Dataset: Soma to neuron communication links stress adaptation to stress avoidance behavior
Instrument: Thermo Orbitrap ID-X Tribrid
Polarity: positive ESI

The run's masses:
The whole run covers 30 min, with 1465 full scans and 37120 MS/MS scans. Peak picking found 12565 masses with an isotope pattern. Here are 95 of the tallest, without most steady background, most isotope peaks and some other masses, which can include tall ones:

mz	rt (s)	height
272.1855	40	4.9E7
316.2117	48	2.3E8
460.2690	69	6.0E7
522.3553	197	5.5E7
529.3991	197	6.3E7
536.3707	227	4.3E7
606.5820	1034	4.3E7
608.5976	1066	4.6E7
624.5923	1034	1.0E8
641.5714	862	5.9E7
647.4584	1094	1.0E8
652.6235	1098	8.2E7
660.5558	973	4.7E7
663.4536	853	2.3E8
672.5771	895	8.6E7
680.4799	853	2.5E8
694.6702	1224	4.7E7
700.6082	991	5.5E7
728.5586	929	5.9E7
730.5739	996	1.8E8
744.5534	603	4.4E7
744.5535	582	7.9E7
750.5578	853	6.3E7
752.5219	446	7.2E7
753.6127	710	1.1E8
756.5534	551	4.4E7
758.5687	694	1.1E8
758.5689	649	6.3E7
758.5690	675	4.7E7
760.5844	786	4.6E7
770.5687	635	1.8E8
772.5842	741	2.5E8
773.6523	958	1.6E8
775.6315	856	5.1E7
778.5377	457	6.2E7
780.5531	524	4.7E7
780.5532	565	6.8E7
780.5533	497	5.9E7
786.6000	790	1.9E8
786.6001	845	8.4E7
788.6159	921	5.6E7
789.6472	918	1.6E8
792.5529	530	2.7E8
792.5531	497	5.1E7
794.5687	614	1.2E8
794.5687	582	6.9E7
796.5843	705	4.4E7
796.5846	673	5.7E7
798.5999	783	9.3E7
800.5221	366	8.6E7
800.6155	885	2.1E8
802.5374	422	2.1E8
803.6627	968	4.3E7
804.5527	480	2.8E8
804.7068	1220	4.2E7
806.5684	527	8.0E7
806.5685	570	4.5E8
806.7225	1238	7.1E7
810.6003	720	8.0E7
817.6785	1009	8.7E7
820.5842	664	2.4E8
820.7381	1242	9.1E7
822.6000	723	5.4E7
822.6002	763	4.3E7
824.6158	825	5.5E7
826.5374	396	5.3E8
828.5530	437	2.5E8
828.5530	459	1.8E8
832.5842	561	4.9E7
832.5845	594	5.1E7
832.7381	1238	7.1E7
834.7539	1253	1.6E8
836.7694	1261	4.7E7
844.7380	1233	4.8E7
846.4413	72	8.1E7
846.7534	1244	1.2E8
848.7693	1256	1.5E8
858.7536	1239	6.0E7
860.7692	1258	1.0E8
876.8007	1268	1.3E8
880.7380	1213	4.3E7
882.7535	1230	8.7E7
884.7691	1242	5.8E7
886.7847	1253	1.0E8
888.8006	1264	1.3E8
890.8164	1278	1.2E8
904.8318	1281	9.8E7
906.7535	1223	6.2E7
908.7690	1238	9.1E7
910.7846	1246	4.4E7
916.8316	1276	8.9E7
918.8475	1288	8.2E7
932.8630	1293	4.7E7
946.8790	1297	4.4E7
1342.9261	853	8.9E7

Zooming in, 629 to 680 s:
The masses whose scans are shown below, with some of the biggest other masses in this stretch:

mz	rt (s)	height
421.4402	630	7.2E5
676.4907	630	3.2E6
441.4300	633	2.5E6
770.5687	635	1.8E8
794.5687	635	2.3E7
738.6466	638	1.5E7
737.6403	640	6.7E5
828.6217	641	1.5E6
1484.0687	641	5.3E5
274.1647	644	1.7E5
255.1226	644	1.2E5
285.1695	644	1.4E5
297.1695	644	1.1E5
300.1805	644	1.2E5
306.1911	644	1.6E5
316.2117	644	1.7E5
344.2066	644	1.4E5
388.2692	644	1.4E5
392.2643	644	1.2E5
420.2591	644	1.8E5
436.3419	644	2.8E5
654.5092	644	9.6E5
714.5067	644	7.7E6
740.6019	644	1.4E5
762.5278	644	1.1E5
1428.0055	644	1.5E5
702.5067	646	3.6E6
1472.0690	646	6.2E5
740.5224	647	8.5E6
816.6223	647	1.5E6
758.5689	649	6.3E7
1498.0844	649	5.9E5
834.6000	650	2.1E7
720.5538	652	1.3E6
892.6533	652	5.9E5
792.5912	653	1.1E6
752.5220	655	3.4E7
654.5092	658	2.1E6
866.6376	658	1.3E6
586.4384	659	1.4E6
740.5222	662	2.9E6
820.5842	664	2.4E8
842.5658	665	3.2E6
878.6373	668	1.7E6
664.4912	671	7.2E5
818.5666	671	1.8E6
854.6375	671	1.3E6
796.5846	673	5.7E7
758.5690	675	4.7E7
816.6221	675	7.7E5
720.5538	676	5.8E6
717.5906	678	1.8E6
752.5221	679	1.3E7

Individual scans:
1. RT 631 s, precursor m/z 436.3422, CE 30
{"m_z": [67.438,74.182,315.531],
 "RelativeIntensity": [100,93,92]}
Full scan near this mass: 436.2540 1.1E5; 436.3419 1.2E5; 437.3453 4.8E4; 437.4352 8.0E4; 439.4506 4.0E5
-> Best ion formula, uncertain: C26H46NO4+. This scan alone may not settle the call. Some main peaks are unassigned, so the spectrum may be mixed.

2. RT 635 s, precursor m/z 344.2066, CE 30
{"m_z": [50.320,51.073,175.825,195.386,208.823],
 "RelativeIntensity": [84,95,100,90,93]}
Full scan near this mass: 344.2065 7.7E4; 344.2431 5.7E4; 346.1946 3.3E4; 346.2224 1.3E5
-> Best ion formula, uncertain: C17H30NO6+. Another ion of the same compound would help confirm this. Some main peaks are unassigned, so the spectrum may be mixed.

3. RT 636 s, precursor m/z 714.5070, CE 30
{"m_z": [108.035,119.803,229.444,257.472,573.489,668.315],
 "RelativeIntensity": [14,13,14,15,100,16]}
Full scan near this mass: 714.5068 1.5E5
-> Best ion formula, uncertain: C39H73NO8P+.

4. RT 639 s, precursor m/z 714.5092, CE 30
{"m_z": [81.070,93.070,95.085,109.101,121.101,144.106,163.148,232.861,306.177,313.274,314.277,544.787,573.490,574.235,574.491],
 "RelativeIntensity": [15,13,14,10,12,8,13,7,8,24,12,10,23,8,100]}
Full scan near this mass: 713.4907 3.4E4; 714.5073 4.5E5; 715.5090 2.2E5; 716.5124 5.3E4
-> Best ion formula, uncertain: C39H73NO8P+.

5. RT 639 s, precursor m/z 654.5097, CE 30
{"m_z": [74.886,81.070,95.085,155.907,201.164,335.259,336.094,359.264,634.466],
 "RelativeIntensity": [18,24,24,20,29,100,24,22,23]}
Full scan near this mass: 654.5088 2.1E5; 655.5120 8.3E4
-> Best ion formula, uncertain: C41H68NO5+. This scan alone may not settle the call. Confidence 0.70.
Annotated peaks: m/z 335.259 C24H33N+•; m/z 201.164 C15H21+; m/z 95.085 C7H11+; m/z 81.070 C6H9+

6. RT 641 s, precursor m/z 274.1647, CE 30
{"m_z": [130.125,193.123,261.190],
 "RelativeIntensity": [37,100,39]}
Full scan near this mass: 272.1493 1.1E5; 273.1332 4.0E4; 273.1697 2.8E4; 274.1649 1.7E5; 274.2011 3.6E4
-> Best ion formula, uncertain: C13H24NO5+. This scan alone may not settle the call. Confidence 0.88.
Annotated peaks: m/z 193.123 C12H17O2+

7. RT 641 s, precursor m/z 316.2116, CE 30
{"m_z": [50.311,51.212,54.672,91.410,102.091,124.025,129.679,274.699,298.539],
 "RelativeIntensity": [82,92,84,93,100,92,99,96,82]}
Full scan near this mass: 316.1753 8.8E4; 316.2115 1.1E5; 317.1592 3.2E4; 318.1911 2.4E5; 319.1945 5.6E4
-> Best ion formula, uncertain: C16H30NO5+. Some main peaks are unassigned, so the spectrum may be mixed.

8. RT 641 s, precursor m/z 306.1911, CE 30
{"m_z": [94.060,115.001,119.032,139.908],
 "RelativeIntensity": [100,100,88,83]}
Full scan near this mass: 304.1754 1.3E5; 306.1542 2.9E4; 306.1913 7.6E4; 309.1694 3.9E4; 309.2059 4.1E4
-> Best ion formula, uncertain: C14H28NO6+. Another ion of the same compound would help confirm this. Some main peaks are unassigned, so the spectrum may be mixed.

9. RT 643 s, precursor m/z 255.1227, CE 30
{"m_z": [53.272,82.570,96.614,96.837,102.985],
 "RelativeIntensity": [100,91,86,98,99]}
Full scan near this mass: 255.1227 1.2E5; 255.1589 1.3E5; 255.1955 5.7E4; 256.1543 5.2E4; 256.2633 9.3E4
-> Best ion formula, uncertain: C13H19O5+. Another ion of the same compound would help confirm this. Some main peaks are unassigned, so the spectrum may be mixed. The spectrum may be mixed.

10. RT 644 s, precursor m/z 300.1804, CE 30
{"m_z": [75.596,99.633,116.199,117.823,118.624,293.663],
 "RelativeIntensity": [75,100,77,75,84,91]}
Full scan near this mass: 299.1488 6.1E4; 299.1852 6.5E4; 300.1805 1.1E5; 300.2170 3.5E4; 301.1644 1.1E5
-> Best ion formula, uncertain: C15H26NO5+. This scan alone may not settle the call. Some main peaks are unassigned, so the spectrum may be mixed.

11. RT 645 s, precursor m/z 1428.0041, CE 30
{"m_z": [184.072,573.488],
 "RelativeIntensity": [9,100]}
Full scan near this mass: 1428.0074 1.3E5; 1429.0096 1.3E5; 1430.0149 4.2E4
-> The ion is C78H145N2O16P2+. Another ion of the same compound would help confirm this. Some main peaks are unassigned, so the spectrum may be mixed.

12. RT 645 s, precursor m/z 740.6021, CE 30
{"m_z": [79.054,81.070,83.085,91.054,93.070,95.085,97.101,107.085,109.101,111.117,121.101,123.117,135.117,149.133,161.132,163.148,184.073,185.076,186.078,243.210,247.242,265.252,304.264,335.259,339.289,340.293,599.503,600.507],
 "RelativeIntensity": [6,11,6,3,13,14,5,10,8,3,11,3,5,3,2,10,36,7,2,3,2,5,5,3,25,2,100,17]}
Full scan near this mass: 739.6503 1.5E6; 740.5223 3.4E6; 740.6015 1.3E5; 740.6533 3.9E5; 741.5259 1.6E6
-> Fragments with one fitting formula: 163.148 C12H19+, 135.117 C10H15+, 121.101 C9H13+, 109.101 C8H13+, 107.085 C8H11+, 97.101 C7H13+, 95.085 C7H11+, 93.070 C7H9+, 83.085 C6H11+, 81.070 C6H9+, 79.054 C6H7+. The spectrum may be mixed.

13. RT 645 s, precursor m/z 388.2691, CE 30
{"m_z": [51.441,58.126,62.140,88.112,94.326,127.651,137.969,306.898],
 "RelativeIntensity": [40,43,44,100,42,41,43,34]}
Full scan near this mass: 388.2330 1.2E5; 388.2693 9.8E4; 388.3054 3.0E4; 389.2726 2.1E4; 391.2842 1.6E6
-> Best ion formula, uncertain: C20H38NO6+. Some main peaks are unassigned, so the spectrum may be mixed. The spectrum may be mixed.

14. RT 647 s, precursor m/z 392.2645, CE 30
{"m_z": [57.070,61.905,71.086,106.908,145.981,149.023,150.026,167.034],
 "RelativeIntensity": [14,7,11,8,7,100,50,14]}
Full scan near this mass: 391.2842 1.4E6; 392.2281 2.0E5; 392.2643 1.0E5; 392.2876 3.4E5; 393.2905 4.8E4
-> Best ion formula, uncertain: C19H38NO7+. The call may need more than this one scan. Confidence 0.71. The spectrum may be mixed.
Annotated peaks: m/z 167.034 C8H7O4+; m/z 149.023 C8H5O3+; m/z 71.086 C5H11+; m/z 57.070 C4H9+

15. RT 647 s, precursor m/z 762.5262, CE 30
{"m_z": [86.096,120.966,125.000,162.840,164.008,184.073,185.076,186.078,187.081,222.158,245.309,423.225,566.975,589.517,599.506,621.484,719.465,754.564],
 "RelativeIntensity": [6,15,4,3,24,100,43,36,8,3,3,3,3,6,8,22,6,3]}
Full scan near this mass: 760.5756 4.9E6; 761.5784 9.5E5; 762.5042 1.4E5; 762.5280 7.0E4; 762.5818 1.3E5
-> C40H77NO10P+; most likely C40H76NO10P as [M+H]+. No structure assigned. Confidence 0.93. Class: Glycerophospholipids. The spectrum may be mixed.
Annotated peaks: m/z 621.484 C34H70O7P+; m/z 589.517 C38H69O4+; m/z 184.073 C5H15NO4P+; m/z 125.000 C2H6O4P+; m/z 86.096 C5H12N+

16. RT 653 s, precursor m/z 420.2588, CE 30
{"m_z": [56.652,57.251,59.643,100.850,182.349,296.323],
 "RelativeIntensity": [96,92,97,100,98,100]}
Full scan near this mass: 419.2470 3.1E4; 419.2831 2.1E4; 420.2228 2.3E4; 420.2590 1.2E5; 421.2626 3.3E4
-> Best ion formula, uncertain: C20H38NO8+. Another ion of the same compound would help confirm this. Some main peaks are unassigned, so the spectrum may be mixed.

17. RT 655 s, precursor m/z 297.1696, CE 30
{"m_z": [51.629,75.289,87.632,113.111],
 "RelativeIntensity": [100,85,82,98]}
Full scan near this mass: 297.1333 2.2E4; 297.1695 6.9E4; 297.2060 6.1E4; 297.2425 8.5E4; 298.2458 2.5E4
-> Best ion formula, uncertain: C16H25O5+. Another ion of the same compound would help confirm this. Some main peaks are unassigned, so the spectrum may be mixed. The spectrum may be mixed.

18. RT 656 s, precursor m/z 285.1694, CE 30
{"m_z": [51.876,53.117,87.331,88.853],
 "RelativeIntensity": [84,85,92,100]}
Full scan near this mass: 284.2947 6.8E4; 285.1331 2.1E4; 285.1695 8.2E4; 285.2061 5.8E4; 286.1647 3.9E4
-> Best ion formula, uncertain: C15H25O5+. Another ion of the same compound would help confirm this. Some main peaks are unassigned, so the spectrum may be mixed.

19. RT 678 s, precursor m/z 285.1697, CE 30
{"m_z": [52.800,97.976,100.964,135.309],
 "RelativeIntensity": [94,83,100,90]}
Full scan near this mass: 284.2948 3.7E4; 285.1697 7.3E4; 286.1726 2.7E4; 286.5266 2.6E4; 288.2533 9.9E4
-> Best ion formula, uncertain: C15H25O5+. Another ion of the same compound would help confirm this. Some main peaks are unassigned, so the spectrum may be mixed.

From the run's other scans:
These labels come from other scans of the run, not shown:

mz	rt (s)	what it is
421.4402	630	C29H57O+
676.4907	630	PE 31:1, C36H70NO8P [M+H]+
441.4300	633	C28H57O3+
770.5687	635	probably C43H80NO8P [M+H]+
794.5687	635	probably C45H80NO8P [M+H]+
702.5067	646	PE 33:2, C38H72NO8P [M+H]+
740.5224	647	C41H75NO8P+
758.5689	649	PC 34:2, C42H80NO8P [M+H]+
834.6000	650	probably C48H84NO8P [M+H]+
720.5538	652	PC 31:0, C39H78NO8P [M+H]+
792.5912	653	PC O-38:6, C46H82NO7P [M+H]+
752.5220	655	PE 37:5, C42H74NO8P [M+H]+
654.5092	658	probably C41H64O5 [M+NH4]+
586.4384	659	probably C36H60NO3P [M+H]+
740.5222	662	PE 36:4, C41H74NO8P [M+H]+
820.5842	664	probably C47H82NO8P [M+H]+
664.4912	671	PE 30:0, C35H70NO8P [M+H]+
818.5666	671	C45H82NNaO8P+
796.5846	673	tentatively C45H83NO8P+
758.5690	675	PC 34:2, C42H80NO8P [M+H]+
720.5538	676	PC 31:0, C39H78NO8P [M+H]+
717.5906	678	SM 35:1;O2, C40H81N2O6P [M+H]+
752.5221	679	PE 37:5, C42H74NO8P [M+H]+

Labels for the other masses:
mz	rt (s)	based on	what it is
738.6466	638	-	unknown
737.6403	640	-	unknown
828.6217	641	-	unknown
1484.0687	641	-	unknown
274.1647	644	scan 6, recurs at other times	tentatively C13H24NO5+ (perhaps background, or a peak's tail)
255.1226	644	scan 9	tentatively C13H19O5+ (the spectrum may be mixed)
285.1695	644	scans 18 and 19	tentatively C15H25O5+ (the spectrum may be mixed)
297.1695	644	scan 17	tentatively C16H25O5+ (the spectrum may be mixed)
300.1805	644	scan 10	tentatively C15H26NO5+ (the spectrum may be mixed)
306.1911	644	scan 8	tentatively C14H28NO6+ (the spectrum may be mixed)
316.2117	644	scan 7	tentatively C16H30NO5+ (the spectrum may be mixed)
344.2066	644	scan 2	tentatively C17H30NO6+ (the spectrum may be mixed)
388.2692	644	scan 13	tentatively C20H38NO6+ (the spectrum may be mixed)
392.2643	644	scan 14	tentatively C19H38NO7+ (the spectrum may be mixed)
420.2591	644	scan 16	tentatively C20H38NO8+ (the spectrum may be mixed)
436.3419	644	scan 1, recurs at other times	tentatively C26H46NO4+ (the spectrum may be mixed) (perhaps background, or a peak's tail)
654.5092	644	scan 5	tentatively C41H68NO5+
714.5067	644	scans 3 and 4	tentatively C39H73NO8P+
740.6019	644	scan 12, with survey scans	probably an isotope peak of 739.5978
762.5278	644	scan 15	probably C40H76NO10P [M+H]+ (the spectrum may be mixed)
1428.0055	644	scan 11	probably C78H145N2O16P2+ (the spectrum may be mixed)
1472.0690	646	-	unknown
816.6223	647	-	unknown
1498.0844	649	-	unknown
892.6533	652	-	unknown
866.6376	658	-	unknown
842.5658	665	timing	probably [M+Na]+ of the molecule that gives 820.5842 (C47H82NO8P)
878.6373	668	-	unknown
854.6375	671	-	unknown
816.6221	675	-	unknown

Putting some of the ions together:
- At 664 s, 2 masses probably come from one molecule, C47H82NO8P: 820.5842 [M+H]+ and 842.5658 [M+Na]+.